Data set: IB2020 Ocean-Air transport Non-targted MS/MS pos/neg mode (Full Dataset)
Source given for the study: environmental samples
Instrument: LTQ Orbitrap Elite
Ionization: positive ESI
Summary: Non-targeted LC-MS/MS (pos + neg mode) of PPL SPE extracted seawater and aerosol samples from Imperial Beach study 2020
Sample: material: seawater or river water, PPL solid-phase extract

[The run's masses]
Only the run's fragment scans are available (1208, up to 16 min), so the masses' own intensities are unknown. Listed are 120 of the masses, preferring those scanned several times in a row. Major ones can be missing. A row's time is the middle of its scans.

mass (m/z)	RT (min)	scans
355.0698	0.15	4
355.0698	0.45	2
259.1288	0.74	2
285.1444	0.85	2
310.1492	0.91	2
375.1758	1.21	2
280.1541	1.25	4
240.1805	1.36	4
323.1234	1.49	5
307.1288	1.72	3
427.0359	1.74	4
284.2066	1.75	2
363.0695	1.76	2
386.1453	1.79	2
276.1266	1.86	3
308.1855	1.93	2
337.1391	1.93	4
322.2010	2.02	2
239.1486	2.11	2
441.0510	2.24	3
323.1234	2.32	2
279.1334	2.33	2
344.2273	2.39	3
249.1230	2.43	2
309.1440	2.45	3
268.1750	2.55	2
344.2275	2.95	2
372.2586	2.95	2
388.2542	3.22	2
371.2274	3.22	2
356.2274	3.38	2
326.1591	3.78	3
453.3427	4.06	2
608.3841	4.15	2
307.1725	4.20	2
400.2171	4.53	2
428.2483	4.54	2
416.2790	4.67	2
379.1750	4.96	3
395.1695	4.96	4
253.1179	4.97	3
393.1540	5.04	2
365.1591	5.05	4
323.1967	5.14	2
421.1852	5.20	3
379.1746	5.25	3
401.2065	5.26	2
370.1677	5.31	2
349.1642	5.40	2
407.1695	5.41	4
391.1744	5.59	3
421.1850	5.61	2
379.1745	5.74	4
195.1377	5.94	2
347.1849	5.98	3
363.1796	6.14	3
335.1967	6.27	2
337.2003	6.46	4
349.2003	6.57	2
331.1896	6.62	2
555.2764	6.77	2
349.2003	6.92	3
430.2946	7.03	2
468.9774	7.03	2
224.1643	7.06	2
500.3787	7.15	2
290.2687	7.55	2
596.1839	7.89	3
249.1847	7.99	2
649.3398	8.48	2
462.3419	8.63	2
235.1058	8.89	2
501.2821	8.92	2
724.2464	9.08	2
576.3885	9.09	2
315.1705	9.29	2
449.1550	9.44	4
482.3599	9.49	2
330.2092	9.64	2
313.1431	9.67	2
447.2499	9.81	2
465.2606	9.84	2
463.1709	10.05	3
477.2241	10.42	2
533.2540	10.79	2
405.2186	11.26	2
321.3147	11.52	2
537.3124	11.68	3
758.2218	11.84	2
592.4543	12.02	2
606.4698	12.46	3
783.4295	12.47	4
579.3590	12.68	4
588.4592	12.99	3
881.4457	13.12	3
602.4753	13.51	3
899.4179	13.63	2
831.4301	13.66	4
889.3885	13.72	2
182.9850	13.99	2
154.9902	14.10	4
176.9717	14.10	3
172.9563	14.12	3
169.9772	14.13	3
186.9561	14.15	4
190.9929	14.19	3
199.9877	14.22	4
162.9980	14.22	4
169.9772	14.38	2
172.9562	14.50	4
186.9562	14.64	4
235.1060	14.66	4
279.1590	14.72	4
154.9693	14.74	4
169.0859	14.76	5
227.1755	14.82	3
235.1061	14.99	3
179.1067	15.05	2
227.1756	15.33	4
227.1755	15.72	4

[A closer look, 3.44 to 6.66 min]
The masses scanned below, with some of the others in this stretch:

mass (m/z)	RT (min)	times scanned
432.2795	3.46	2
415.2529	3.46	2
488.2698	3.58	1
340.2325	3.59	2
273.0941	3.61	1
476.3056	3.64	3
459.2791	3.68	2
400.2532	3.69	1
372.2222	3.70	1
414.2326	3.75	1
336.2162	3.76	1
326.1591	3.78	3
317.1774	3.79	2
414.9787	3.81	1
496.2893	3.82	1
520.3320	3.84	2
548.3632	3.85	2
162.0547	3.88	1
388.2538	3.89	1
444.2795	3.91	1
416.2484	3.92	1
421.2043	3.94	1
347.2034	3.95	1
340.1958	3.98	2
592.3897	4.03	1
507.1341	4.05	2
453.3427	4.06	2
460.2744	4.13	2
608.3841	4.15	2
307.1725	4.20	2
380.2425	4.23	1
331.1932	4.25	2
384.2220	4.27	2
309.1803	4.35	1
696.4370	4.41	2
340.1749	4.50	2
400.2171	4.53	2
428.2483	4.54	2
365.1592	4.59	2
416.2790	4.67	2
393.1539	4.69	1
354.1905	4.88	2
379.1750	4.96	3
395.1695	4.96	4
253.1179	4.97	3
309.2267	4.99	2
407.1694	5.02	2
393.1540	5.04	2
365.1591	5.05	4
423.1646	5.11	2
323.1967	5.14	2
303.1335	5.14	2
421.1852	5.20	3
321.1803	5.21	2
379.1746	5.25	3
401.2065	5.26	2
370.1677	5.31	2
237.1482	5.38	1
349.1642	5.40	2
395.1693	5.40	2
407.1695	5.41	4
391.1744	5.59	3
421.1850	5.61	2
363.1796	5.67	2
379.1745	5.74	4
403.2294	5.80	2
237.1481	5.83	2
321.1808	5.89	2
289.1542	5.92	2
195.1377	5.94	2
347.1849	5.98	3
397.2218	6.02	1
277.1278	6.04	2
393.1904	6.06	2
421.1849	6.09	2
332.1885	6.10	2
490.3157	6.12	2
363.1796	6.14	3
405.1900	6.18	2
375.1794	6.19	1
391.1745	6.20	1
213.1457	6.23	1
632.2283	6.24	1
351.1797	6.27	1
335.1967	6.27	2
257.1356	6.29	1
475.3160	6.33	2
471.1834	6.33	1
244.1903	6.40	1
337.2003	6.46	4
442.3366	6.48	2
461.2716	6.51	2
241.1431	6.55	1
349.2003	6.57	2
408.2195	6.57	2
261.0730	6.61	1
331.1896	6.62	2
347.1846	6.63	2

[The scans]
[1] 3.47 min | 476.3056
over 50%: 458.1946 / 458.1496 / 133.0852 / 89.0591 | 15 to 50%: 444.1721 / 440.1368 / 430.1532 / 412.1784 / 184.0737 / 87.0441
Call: Low-mass fragments fit 133.0852 C6H13O3+, 89.0591 C4H9O2+, 87.0441 C4H7O2+.

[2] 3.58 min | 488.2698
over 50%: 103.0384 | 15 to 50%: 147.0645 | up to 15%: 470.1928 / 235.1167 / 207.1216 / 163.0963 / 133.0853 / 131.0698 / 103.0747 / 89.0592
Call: C20H42NO12+; most likely C20H38O12 as [M+NH4]+. No structure assigned. Estimated probability 0.89. Likely class: Carboxylic acids and derivatives.
Chance of each structure for C20H38O12 [M+NH4]+:
15% CCOC(=O)COCCOCCOCCOCCOCCOCCOCCOCC(=O)O (in silico)
13% COC(=O)CCOCCOCCOCCOCCOCCOCCOCCOCC(=O)O
4% COC(=O)COCCOCCOCCOCCOCCOCCOCCOCC(=O)OC
3% CC(=O)OCCOCCOCCOCCOCCOCCOCCOCCOCC(=O)O
65% something else
Annotated peaks:
89.0592: C4H9O2+
103.0384: C4H7O3+
103.0747: C5H11O2+
131.0698: C6H11O3+
133.0853: C6H13O3+
147.0645: C6H11O4+
163.0963: C7H15O4+
207.1216: C9H19O5+
235.1167: C10H19O6+

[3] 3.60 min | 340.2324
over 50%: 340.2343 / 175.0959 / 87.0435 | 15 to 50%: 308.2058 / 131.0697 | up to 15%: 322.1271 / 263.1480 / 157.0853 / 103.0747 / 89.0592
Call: Precursor loses CH4O to 308.2058. Candidate ion formulas, none certain: C15H34NO7+, score 0.67. If C15H34NO7+: fragment formulas: 308.2058 C14H30NO6+, 263.1480 C12H23O6+, 175.0959 C8H15O4+, 157.0853 C8H13O3+, 131.0697 C6H11O3+, 103.0747 C5H11O2+, 89.0592 C4H9O2+, 87.0435 C4H7O2+.

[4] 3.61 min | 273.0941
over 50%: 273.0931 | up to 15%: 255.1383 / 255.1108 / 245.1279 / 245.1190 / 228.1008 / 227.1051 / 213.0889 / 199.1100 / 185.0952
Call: Probably not a sample metabolite as such: calcium adduct ion, CaC10H21N2O2S+. Estimated probability 0.56.

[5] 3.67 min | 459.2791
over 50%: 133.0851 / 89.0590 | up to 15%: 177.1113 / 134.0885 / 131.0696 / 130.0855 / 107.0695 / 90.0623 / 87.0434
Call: Likely decaethylene glycol, OCCOCCOCCOCCOCCOCCOCCOCCOCCOCCO (C20H42O11, [M+H]+). Estimated probability 0.71. Likely class: Organooxygen compounds.
Chance of each structure for C20H42O11 [M+H]+:
71% decaethylene glycol, OCCOCCOCCOCCOCCOCCOCCOCCOCCOCCO
29% something else
Annotated peaks:
87.0434: C4H7O2+
89.0590: C4H9O2+ (piece *CCOCCO)
107.0695: C4H11O3+ (piece *OCCOCCO)
133.0851: C6H13O3+ (piece *CCOCCOCCO)
177.1113: C8H17O4+ (piece *CCOCCOCCOCCO)

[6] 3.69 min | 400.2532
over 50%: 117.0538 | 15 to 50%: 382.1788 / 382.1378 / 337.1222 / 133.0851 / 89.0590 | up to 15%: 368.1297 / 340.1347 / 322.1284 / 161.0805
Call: C17H38NO9+; most likely C17H34O9 as [M+NH4]+. No structure assigned. Estimated probability 0.94.
Chance of each structure for C17H34O9 [M+NH4]+:
23% CCOCCOCCOCCOCCOCCOCCOCC(=O)OC
17% CCOC(=O)CCOCCOCCOCCOCCOCCOCCO
60% something else
Annotated peaks:
89.0590: C4H9O2+
117.0538: C5H9O3+
133.0851: C6H13O3+
161.0805: C7H13O4+

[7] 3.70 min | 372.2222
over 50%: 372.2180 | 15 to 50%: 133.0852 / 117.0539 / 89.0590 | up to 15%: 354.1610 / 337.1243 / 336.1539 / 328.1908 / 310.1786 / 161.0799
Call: Low-mass fragments fit 161.0799 C7H13O4+, 133.0852 C6H13O3+, 117.0539 C5H9O3+, 89.0590 C4H9O2+. Candidate ion formulas, none certain: C15H34NO9+, score 0.32.

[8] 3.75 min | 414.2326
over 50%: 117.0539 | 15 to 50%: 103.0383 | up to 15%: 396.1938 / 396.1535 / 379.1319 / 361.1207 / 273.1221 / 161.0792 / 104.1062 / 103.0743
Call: C17H36NO10+; most likely C17H32O10 as [M+NH4]+. No structure assigned. A better scan would help confirm this. Estimated probability 0.90.
Annotated peaks:
103.0383: C4H7O3+
103.0743: C5H11O2+
117.0539: C5H9O3+
161.0792: C7H13O4+

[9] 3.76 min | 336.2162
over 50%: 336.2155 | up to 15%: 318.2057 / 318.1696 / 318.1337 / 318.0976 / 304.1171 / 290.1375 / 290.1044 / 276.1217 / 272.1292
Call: Probably not a sample metabolite as such: calcium adduct ion, CaC13H34N3O4+. Estimated probability 0.58.

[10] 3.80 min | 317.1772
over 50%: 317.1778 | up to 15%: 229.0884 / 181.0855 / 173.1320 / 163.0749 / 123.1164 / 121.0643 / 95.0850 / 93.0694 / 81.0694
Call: Ion formula probably C16H29O4S+. Another ion of the same compound would help confirm this. Estimated probability 0.65.
Annotated peaks:
81.0694: C6H9+
93.0694: C7H9+
95.0850: C7H11+
121.0643: C8H9O+
123.1164: C9H15+
163.0749: C10H11O2+
173.1320: C13H17+
181.0855: C10H13O3+
229.0884: C11H17O3S+
317.1778: precursor

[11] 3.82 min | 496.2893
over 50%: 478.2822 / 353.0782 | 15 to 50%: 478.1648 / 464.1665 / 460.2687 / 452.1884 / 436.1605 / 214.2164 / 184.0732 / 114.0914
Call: Ion formula probably C26H42NO8+.

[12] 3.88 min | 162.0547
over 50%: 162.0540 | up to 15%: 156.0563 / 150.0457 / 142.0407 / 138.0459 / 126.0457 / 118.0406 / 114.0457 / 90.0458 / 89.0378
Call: The ion is C9H8NO2+.

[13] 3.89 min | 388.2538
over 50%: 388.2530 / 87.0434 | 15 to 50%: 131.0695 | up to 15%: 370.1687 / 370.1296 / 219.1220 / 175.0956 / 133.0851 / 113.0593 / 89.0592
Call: Tentatively Octaethylene glycol, OCCOCCOCCOCCOCCOCCOCCOCCO or a related isomer (C16H34O9, [M+NH4]+). Estimated probability 0.64.
Chance of each structure for C16H34O9 [M+NH4]+:
32% Octaethylene glycol, OCCOCCOCCOCCOCCOCCOCCOCCO
68% something else
Annotated peaks:
87.0434: C4H7O2+
89.0592: C4H9O2+
113.0593: C6H9O2+
131.0695: C6H11O3+
133.0851: C6H13O3+
175.0956: C8H15O4+
388.2530: precursor

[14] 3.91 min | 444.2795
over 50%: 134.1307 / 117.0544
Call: C19H42NO10+; most likely C19H38O10 as [M+NH4]+. No structure assigned. Estimated probability 0.89. Likely class: Carboxylic acids and derivatives. A better scan would help confirm this.
Chance of each structure for C19H38O10 [M+NH4]+:
29% CCOC(=O)CCOCCOCCOCCOCCOCCOCCOCCO
18% CCOCCOCCOCCOCCOCCOCCOCCOCC(=O)OC
53% something else
Annotated peaks:
117.0544: C5H9O3+

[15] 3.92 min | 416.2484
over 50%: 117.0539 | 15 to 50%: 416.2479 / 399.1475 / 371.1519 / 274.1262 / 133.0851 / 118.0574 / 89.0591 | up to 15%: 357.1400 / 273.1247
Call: Ion formula probably C17H38NO10+. A better scan would help confirm this.

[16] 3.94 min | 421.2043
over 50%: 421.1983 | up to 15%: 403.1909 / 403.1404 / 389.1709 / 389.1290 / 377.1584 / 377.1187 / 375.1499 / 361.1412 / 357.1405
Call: Unknown.

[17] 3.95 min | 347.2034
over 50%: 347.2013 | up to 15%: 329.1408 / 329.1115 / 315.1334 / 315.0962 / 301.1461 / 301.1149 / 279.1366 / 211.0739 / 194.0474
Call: The ion is C15H32NaO7+. Another ion of the same compound would help confirm this.

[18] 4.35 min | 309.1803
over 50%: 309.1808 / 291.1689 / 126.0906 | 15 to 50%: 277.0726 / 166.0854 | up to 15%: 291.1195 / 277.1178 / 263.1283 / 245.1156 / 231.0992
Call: The ion is C16H25N2O4+. Estimated probability 0.96.
Annotated peaks:
126.0906: C7H12NO+
166.0854: C9H12NO2+
245.1156: C15H17O3+
291.1689: C16H23N2O3+
309.1808: precursor

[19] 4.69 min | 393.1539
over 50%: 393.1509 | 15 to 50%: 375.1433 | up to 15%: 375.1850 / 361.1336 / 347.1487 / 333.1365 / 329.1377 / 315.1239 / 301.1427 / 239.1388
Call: C20H25O8+; most likely C20H24O8 as [M+H]+. No structure assigned.

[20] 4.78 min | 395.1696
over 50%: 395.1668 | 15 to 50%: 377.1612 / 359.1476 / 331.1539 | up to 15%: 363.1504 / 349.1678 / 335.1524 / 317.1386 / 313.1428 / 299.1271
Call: C20H27O8+; most likely C20H26O8 as [M+H]+. No structure assigned.

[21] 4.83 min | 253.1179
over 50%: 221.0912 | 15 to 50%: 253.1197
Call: C12H17N2O4+; most likely C12H16N2O4 as [M+H]+. No structure assigned. Estimated probability 0.73.
Chance of each structure for C12H16N2O4 [M+H]+:
6% COC(=O)CCc1cnc(CCC(=O)OC)nc1
6% methyl 3-[5-(3-methoxy-3-oxopropyl)pyrazin-2-yl]propanoate, COC(=O)CCc1cnc(CCC(=O)OC)cn1
88% something else
Annotated peaks:
221.0912: C11H13N2O3+
253.1197: precursor

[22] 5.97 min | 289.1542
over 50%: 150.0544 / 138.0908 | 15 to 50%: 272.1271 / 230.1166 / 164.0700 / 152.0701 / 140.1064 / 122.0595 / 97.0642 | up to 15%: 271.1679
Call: The ion is C16H21N2O3+. Estimated probability 0.99.
Annotated peaks:
97.0642: C6H9O+
122.0595: C7H8NO+
138.0908: C8H12NO+
140.1064: C8H14NO+
150.0544: C8H8NO2+
152.0701: C8H10NO2+
164.0700: C9H10NO2+
230.1166: C14H16NO2+
272.1271: C16H18NO3+

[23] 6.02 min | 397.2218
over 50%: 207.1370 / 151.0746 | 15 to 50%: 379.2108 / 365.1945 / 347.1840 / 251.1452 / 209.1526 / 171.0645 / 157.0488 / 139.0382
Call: The ion is C21H33O7+. Estimated probability 0.97.
Annotated peaks:
139.0382: C7H7O3+
151.0746: C9H11O2+
157.0488: C7H9O4+
171.0645: C8H11O4+
207.1370: C13H19O2+
209.1526: C13H21O2+
347.1840: C20H27O5+
365.1945: C20H29O6+

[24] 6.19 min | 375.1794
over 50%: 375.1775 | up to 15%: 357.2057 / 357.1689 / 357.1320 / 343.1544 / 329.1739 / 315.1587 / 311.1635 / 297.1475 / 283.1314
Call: C21H27O6+; most likely C21H26O6 as [M+H]+. No structure assigned. Estimated probability 0.75.
Annotated peaks:
283.1314: C18H19O3+
297.1475: C19H21O3+
311.1635: C20H23O3+
329.1739: C20H25O4+
357.1689: C21H25O5+
375.1775: precursor

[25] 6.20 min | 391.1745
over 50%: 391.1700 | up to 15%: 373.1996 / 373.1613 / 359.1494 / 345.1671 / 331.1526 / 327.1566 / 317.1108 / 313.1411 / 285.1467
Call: Precursor loses H2O to 373.1613, CH2O2 to 345.1671, C2H4O2 to 331.1526, CH2O2 + H2O to 327.1566.

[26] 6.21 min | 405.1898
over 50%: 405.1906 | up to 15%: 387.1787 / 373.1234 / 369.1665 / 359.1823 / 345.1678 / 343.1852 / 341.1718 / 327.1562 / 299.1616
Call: C22H29O7+; most likely C22H28O7 as [M+H]+. No structure assigned. Estimated probability 0.88. Likely class: Prenol lipids.
Annotated peaks:
299.1616: C19H23O3+
341.1718: C21H25O4+
345.1678: C20H25O5+
359.1823: C21H27O5+
369.1665: C22H25O5+
387.1787: C22H27O6+
405.1906: precursor

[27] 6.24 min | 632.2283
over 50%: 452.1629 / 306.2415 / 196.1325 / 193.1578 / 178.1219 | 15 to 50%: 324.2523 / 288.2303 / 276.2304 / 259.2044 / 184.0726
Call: Precursor loses C6H12O6 to 452.1629.

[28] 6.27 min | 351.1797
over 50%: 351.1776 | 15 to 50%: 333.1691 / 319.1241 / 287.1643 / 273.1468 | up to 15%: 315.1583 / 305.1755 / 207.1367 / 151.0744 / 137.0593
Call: The ion is C19H27O6+.

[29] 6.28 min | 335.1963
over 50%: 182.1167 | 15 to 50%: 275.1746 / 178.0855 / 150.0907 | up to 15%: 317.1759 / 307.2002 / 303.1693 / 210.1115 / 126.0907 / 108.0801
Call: Ion formula probably C18H27N2O4+. Estimated probability 0.77.
Annotated peaks:
108.0801: C7H10N+
126.0907: C7H12NO+
150.0907: C9H12NO+
178.0855: C10H12NO2+
182.1167: C10H16NO2+
210.1115: C11H16NO3+
275.1746: C16H23N2O2+
303.1693: C17H23N2O3+
307.2002: C17H27N2O3+

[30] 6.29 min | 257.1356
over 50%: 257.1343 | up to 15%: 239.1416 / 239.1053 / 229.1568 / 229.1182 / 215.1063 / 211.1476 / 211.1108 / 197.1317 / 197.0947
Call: The ion is C11H22NaO5+. Another ion of the same compound would help confirm this.

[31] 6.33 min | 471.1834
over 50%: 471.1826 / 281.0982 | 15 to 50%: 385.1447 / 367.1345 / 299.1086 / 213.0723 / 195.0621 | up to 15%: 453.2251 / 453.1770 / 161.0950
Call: Likely CC(O)CC(=O)OC(C)CC(=O)OC(C)CC(=O)OC(C)CC(=O)OC(C)CC(=O)O (C20H32O11, [M+Na]+). Estimated probability 0.76. Likely class: Carboxylic acids and derivatives.
Chance of each structure for C20H32O11 [M+Na]+:
76% CC(O)CC(=O)OC(C)CC(=O)OC(C)CC(=O)OC(C)CC(=O)OC(C)CC(=O)O
24% something else
Annotated peaks:
195.0621: C8H12NaO4+
213.0723: C8H14NaO5+
281.0982: C12H18NaO6+
299.1086: C12H20NaO7+
367.1345: C16H24NaO8+
385.1447: C16H26NaO9+
471.1826: precursor

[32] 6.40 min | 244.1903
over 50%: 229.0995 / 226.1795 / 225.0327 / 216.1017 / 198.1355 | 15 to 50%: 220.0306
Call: The ion is C13H26NO3+. A better scan would help confirm this.

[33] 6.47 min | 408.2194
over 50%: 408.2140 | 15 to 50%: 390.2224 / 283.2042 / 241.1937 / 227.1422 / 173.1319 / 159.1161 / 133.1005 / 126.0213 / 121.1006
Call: Low-mass fragments fit 173.1319 C13H17+, 159.1161 C12H15+, 133.1005 C10H13+, 121.1006 C9H13+.

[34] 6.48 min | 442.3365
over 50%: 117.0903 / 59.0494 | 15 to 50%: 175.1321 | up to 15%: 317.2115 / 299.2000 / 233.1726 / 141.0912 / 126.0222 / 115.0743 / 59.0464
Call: [M+NH4]+ of C21H44O8; probably PPG (7), CC(O)COC(C)COC(C)COC(C)COC(C)COC(C)COC(C)CO or a near isomer. Estimated probability 0.87. Likely class: Organooxygen compounds.
Chance of each structure for C21H44O8 [M+NH4]+:
48% PPG (7), CC(O)COC(C)COC(C)COC(C)COC(C)COC(C)COC(C)CO
6% CC(O)COCC(C)OCC(C)OCC(C)OCC(C)OCC(C)OCC(C)O
46% something else
Annotated peaks:
59.0494: C3H7O+
115.0743: C6H11O2+
117.0903: C6H13O2+
141.0912: C8H13O2+
175.1321: C9H19O3+
233.1726: C12H25O4+

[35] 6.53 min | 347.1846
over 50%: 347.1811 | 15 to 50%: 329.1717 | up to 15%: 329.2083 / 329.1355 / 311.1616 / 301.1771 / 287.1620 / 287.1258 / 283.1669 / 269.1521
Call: Precursor loses H2O to 329.1717, CH2O2 to 301.1771, C2H4O2 to 287.1620, CH2O2 + H2O to 283.1669.

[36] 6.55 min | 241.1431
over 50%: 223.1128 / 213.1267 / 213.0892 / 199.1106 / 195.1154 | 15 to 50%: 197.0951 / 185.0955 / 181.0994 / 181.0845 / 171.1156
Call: Ion formula probably C13H21O4+. A better scan would help confirm this.

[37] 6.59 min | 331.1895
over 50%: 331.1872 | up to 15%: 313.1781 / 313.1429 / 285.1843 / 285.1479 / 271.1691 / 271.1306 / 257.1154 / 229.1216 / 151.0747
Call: Ion formula probably C20H27O4+. Estimated probability 0.79.
Annotated peaks:
151.0747: C9H11O2+
229.1216: C15H17O2+
257.1154: C16H17O3+
271.1306: C17H19O3+
285.1479: C18H21O3+
285.1843: C19H25O2+
313.1781: C20H25O3+
331.1872: precursor

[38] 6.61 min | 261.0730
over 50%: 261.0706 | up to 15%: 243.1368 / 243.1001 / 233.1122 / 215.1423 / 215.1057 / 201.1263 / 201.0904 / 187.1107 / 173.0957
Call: No confident match or formula.

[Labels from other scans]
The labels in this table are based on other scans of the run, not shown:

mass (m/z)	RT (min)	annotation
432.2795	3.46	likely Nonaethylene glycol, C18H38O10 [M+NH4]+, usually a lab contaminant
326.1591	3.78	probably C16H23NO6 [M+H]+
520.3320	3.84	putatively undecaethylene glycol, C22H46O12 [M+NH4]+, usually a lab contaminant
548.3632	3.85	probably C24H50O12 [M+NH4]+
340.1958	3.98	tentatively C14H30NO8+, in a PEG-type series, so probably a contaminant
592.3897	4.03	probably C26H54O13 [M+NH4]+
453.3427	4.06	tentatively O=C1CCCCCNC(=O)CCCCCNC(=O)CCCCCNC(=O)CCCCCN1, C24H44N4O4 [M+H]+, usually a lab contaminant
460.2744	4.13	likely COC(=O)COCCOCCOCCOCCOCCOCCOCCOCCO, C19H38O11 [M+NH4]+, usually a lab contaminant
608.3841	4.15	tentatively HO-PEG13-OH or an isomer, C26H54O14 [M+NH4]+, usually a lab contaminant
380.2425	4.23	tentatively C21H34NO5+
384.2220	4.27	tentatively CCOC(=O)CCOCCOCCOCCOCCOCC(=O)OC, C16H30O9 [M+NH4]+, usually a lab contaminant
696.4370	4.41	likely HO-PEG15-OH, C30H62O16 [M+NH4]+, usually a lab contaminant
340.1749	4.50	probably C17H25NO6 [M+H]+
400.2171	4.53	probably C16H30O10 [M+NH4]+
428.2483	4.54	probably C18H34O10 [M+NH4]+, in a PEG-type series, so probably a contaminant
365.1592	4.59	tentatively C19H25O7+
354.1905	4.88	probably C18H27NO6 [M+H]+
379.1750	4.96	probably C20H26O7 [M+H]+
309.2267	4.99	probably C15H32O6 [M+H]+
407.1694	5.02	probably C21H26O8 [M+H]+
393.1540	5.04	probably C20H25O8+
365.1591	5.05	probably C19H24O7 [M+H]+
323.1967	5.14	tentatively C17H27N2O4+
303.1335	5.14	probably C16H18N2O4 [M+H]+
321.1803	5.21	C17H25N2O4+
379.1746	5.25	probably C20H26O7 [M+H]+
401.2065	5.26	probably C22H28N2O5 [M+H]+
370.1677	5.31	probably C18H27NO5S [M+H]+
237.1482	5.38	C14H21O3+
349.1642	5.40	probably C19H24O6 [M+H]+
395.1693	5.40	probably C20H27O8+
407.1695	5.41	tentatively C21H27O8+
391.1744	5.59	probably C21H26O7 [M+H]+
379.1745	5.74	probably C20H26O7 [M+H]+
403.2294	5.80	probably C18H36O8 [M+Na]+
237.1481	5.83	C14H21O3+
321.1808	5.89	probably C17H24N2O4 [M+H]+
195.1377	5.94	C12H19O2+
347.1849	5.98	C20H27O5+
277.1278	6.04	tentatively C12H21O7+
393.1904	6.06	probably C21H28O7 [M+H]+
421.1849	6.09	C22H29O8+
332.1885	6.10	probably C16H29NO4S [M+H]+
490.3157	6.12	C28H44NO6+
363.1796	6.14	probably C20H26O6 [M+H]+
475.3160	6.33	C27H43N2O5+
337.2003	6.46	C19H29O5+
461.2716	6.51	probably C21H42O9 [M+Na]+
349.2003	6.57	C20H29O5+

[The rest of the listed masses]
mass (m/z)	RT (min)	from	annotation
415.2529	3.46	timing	probably [M+H]+ of the molecule that gives 432.2795 (likely Nonaethylene glycol), usually a lab contaminant
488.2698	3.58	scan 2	probably C20H38O12 [M+NH4]+
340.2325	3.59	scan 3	unassigned
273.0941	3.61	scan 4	probably a calcium adduct ion
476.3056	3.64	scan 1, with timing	probably [M+NH4]+ of the molecule that gives 459.2791 (likely decaethylene glycol), usually a lab contaminant
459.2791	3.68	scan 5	likely decaethylene glycol, C20H42O11 [M+H]+, usually a lab contaminant
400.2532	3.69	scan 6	probably C17H34O9 [M+NH4]+
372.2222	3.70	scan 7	unassigned
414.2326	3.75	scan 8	probably C17H32O10 [M+NH4]+
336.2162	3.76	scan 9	probably a calcium adduct ion
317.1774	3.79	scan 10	tentatively C16H29O4S+
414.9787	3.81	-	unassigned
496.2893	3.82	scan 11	tentatively C26H42NO8+
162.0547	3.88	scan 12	probably C9H8NO2+
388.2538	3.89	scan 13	tentatively Octaethylene glycol or an isomer, C16H34O9 [M+NH4]+, usually a lab contaminant
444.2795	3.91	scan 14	probably C19H38O10 [M+NH4]+
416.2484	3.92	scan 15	tentatively C17H38NO10+
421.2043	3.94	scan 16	unassigned
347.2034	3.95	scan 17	probably C15H32NaO7+
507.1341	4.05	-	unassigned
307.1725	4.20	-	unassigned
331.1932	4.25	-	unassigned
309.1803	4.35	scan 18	C16H25N2O4+
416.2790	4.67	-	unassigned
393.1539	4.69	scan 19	probably C20H24O8 [M+H]+
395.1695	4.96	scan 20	probably C20H26O8 [M+H]+
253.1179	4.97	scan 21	probably C12H16N2O4 [M+H]+
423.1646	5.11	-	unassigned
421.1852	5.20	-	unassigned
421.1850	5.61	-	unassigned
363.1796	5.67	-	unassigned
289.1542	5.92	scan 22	C16H21N2O3+
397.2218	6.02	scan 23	C21H33O7+
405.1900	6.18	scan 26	probably C22H28O7 [M+H]+
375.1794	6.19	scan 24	probably C21H26O6 [M+H]+
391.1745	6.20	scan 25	unassigned
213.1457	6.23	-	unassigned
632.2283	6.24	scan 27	unassigned
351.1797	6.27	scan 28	probably C19H27O6+
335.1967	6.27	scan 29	tentatively C18H27N2O4+
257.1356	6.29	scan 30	probably C11H22NaO5+
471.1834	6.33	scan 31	likely CC(O)CC(=O)OC(C)CC(=O)OC(C)CC(=O)OC(C)CC(=O)OC(C)CC(=O)O, C20H32O11 [M+Na]+
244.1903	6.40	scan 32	probably C13H26NO3+
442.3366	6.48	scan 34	likely PPG (7) or an isomer, C21H44O8 [M+NH4]+, usually a lab contaminant
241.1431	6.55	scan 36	tentatively C13H21O4+
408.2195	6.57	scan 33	unassigned
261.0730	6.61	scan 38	unassigned
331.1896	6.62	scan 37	tentatively C20H27O4+
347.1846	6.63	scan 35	unassigned

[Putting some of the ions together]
- At 3.46 min, 2 masses probably come from one molecule, likely Nonaethylene glycol (C18H38O10), usually a lab contaminant: 432.2795 [M+NH4]+ and 415.2529 [M+H]+.
- At 3.68 min, 2 masses probably come from one molecule, likely decaethylene glycol (C20H42O11), usually a lab contaminant: 459.2791 [M+H]+ and 476.3056 [M+NH4]+.